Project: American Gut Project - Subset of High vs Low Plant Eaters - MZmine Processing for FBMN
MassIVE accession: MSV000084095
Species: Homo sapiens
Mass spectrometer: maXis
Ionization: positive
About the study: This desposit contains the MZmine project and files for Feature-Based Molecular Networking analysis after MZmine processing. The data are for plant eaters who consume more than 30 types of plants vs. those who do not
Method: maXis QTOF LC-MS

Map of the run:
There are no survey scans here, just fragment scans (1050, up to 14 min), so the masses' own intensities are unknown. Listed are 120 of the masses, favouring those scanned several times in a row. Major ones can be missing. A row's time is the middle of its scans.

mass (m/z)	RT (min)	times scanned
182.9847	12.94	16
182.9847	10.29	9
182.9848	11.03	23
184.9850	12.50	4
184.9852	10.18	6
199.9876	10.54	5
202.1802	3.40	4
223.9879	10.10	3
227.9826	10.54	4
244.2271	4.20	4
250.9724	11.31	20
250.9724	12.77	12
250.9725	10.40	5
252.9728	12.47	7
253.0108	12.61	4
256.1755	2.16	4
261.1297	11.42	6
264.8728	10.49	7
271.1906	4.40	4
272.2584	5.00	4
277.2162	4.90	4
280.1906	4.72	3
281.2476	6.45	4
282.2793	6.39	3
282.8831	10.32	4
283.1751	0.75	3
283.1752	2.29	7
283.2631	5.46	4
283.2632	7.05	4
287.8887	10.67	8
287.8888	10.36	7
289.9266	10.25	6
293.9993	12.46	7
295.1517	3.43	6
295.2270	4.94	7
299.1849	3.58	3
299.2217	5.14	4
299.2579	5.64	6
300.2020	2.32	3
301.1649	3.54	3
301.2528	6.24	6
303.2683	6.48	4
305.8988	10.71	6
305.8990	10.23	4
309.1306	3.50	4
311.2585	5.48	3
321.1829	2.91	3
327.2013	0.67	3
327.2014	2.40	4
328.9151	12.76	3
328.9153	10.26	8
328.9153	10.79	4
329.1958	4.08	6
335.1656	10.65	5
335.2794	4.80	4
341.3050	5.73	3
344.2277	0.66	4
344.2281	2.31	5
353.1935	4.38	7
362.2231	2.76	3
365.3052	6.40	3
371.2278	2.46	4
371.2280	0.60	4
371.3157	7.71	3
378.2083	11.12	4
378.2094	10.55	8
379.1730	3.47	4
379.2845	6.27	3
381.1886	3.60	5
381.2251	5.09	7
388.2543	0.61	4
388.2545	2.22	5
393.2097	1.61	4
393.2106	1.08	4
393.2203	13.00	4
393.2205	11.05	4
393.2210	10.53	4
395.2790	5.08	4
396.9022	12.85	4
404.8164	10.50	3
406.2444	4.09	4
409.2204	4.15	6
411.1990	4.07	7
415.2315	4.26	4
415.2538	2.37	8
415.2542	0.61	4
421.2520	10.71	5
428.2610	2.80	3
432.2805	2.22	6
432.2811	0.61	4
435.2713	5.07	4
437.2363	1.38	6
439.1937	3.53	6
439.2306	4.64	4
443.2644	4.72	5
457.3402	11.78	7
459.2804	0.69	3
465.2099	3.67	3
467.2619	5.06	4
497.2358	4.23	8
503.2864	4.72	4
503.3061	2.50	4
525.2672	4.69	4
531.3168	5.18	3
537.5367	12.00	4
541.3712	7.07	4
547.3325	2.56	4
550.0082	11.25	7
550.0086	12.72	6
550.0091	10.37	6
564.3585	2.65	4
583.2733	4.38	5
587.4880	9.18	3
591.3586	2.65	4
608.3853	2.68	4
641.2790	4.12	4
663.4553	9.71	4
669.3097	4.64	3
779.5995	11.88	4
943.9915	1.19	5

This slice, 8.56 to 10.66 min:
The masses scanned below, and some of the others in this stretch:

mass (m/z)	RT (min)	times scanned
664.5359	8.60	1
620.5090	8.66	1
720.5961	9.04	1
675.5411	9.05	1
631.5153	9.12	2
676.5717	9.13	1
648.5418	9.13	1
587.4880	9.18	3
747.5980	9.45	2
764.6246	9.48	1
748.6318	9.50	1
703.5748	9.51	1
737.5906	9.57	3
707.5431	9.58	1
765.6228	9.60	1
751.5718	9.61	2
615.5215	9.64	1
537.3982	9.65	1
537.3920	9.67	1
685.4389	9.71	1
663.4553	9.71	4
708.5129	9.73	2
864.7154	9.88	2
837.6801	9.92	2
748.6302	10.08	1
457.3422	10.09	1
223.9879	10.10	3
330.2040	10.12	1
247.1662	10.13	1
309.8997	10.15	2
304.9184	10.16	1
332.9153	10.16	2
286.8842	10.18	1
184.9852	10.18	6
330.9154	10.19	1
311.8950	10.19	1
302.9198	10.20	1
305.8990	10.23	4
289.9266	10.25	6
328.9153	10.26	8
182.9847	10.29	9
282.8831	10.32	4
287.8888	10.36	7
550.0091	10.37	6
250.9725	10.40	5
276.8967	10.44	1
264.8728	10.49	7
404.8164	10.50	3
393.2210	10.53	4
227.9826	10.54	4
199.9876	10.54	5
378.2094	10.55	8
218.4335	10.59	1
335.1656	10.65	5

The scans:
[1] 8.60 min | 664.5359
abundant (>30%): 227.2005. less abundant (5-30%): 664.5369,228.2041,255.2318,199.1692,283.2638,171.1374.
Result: [M+NH4]+ of C36H70O9; a weak lead is CCCCCCCCCCCCCCCC(=O)OCCOCCOCCOCCOCCOCCOC(=O)CCCCCCC or something close to it.
Fragment ions:
  171.1374 = C10H19O2+
  199.1692 = C12H23O2+
  227.2005 = C14H27O2+
  255.2318 = C16H31O2+
  664.5369 = C36H74NO9+ (precursor)
Ranked candidates for C36H70O9 [M+NH4]+:
  CCCCCCCCCCCCCCCC(=O)OCCOCCOCCOCCOCCOCCOC(=O)CCCCCCC, p=15%
  CCCCCCCCCCCC(=O)OCCOCCOCCOCCOCCOCCOC(=O)CCCCCCCCCCC, p=15%
  CCCCCCCCCCCCCC(=O)OCCOCCOCCOCCOCCOCCOC(=O)CCCCCCCCC (in silico), p=4%
  something else, p=66%

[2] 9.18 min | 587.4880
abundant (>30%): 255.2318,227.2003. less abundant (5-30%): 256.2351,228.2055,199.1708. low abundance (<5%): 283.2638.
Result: Best ion formula, uncertain: C34H67O7+.
Fragment ions:
  227.2003 = C14H27O2+
  255.2318 = C16H31O2+

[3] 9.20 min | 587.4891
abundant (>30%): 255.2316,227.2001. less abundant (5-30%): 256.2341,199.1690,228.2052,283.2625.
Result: Best ion formula, uncertain: C34H67O7+.
Fragment ions:
  199.1690 = C12H23O2+
  227.2001 = C14H27O2+
  255.2316 = C16H31O2+
  283.2625 = C18H35O2+

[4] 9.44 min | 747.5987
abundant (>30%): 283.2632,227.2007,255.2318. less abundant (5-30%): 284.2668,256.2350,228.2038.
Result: Best ion formula, uncertain: C42H83O10+.

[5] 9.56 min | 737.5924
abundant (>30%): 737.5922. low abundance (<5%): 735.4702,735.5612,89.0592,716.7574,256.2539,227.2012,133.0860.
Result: Best ion formula, uncertain: C44H81O8+.

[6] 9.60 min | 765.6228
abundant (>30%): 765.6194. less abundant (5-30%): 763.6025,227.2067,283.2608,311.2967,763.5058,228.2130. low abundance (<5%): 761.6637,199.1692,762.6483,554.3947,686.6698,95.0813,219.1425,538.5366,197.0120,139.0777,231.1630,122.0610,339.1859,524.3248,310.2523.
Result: Best ion formula, uncertain: C46H85O8+.

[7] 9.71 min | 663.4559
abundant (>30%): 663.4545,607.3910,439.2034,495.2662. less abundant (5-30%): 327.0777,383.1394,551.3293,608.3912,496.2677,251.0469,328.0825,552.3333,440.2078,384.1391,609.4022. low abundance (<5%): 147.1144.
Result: The ion is C42H64O4P+.

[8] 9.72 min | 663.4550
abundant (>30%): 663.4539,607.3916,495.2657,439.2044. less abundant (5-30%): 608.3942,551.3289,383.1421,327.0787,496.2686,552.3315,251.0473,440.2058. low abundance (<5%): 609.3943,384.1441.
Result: The ion is C42H64O4P+.

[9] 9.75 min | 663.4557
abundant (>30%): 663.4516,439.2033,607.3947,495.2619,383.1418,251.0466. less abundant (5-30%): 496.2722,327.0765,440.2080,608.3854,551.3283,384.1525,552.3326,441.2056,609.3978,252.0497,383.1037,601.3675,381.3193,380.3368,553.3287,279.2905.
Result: Likely Tris(2,4-di-tert-butylphenyl)phosphate, CC(C)(C)c1ccc(OP(=O)(Oc2ccc(C(C)(C)C)cc2C(C)(C)C)Oc2ccc(C(C)(C)C)cc2C(C)(C)C)c(C(C)(C)C)c1 (C42H63O4P, [M+H]+).

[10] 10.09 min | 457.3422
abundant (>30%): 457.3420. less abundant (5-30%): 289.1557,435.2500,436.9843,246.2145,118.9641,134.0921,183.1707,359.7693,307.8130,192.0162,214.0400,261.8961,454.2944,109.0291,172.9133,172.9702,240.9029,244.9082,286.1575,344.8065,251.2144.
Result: Best ion formula, uncertain: C24H51NaO4P+. Another ion of the same compound would help confirm this.

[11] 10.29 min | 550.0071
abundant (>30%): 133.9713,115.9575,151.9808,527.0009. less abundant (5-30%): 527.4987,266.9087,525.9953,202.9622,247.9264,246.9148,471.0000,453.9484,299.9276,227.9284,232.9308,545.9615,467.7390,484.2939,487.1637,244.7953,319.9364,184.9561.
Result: Reads as inorganic or metal-containing ion.

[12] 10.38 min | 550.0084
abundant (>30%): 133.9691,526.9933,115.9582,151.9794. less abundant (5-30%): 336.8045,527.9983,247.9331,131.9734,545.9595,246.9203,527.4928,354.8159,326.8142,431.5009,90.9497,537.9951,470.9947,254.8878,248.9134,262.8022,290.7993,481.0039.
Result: Reads as inorganic or metal-containing ion.

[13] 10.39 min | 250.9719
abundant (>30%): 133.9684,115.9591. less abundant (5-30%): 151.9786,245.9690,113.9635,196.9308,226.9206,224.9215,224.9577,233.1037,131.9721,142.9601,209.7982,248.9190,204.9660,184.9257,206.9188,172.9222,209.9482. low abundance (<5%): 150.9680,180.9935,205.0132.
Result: Reads as inorganic or metal-containing ion.

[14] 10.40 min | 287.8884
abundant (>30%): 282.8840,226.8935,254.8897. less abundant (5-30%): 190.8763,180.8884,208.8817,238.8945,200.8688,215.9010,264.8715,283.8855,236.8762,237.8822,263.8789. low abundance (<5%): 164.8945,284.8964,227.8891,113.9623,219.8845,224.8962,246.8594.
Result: Reads as inorganic or metal-containing ion.

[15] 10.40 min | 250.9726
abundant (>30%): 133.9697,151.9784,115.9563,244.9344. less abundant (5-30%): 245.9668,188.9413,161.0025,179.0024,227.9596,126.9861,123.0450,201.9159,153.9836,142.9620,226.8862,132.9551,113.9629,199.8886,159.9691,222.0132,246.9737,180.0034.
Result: Reads as inorganic or metal-containing ion.

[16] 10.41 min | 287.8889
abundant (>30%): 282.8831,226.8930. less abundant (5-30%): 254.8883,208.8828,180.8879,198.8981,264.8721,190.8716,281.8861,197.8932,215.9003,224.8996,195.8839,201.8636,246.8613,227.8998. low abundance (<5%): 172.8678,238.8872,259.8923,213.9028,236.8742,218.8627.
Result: Reads as inorganic or metal-containing ion.

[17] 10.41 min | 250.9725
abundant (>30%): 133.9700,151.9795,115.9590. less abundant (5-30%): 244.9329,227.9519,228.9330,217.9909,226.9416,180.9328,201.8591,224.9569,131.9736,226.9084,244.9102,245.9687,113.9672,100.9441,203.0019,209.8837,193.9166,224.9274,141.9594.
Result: Reads as inorganic or metal-containing ion.

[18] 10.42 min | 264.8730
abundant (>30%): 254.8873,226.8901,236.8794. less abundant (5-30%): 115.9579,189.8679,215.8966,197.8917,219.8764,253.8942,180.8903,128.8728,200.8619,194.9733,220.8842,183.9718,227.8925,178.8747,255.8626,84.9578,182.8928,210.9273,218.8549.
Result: Reads as inorganic or metal-containing ion.

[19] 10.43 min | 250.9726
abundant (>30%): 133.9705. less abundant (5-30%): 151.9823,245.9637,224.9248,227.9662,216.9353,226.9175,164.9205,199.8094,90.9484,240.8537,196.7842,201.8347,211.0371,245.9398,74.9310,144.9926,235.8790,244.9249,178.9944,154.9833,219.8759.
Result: Reads as inorganic or metal-containing ion.

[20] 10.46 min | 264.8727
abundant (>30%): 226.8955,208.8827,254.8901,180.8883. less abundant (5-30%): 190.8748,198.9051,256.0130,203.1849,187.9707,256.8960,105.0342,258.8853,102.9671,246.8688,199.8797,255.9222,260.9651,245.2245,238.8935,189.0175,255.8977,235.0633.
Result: Reads as inorganic or metal-containing ion.

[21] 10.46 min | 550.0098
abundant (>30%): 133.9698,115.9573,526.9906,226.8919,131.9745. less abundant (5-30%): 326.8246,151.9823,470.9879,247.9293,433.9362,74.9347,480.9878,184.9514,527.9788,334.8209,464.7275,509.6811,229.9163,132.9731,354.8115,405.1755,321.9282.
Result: Reads as inorganic or metal-containing ion.

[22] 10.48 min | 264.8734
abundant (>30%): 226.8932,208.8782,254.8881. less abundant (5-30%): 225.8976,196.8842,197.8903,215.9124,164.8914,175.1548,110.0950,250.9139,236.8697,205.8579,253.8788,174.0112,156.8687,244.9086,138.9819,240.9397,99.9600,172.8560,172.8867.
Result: Reads as inorganic or metal-containing ion.

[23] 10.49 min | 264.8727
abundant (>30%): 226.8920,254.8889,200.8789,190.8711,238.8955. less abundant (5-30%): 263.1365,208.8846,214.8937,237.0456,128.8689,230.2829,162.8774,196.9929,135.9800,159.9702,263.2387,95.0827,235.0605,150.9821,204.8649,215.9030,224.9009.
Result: Reads as inorganic or metal-containing ion.

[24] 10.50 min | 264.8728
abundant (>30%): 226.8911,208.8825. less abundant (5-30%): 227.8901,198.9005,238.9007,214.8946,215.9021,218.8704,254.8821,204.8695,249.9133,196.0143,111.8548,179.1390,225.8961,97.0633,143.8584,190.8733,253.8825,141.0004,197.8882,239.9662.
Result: Reads as inorganic or metal-containing ion.

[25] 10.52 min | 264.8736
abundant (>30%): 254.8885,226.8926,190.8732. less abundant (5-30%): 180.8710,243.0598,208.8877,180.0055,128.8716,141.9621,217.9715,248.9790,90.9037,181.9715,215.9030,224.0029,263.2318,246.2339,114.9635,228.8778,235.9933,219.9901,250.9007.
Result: Reads as inorganic or metal-containing ion.

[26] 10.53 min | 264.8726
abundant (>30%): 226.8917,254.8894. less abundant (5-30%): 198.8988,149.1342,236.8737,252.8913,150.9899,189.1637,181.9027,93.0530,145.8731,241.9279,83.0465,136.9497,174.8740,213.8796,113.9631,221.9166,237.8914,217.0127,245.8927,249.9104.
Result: Reads as inorganic or metal-containing ion.

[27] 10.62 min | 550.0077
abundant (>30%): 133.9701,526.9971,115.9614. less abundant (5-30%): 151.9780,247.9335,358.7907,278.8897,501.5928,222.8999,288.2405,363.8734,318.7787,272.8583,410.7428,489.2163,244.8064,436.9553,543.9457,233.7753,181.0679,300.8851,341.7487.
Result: Reads as inorganic or metal-containing ion.

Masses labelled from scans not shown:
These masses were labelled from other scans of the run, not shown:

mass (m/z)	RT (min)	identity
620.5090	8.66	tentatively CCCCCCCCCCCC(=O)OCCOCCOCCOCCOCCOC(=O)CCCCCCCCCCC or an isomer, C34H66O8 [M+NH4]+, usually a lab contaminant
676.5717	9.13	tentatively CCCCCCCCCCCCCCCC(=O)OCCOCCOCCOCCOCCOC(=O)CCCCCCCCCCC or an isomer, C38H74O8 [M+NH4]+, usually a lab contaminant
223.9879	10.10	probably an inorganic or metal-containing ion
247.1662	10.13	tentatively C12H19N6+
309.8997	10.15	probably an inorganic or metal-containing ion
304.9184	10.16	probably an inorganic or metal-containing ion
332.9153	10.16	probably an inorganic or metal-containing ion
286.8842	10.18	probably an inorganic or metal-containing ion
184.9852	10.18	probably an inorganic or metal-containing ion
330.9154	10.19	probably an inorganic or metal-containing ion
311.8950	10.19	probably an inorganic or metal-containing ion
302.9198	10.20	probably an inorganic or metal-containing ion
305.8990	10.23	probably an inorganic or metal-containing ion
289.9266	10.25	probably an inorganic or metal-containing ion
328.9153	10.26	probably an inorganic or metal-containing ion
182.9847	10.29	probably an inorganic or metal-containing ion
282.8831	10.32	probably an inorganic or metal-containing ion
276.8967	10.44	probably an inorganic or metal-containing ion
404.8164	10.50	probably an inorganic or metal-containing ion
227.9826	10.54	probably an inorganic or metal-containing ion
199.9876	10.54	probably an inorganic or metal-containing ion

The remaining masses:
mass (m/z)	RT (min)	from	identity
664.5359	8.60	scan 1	tentatively CCCCCCCCCCCCCCCC(=O)OCCOCCOCCOCCOCCOCCOC(=O)CCCCCCC or an isomer, C36H70O9 [M+NH4]+, usually a lab contaminant
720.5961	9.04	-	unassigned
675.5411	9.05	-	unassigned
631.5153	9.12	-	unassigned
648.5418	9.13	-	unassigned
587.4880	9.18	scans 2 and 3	tentatively C34H67O7+
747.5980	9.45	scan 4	tentatively C42H83O10+
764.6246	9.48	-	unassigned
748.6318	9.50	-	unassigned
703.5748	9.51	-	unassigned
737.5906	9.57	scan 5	tentatively C44H81O8+
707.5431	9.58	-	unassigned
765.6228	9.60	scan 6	tentatively C46H85O8+
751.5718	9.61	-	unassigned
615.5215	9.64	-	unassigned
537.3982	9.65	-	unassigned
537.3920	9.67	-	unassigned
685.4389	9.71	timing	probably [M+Na]+ of the molecule that gives 663.4553 (likely Tris(2,4-di-tert-butylphenyl)phosphate), usually a lab contaminant
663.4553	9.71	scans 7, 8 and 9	likely Tris(2,4-di-tert-butylphenyl)phosphate, C42H63O4P [M+H]+, usually a lab contaminant
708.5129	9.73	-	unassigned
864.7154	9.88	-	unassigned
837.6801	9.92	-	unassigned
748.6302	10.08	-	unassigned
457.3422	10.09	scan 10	tentatively C24H51NaO4P+
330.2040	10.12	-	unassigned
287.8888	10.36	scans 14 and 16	probably an inorganic or metal-containing ion
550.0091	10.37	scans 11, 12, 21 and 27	probably an inorganic or metal-containing ion
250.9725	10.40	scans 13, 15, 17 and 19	probably an inorganic or metal-containing ion
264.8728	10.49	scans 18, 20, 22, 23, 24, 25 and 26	probably an inorganic or metal-containing ion
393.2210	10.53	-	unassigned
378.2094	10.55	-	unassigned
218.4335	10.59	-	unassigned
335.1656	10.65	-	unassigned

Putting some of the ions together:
- At 9.71 min, 2 masses probably come from one molecule, likely Tris(2,4-di-tert-butylphenyl)phosphate (C42H63O4P), usually a lab contaminant: 663.4553 [M+H]+ and 685.4389 [M+Na]+.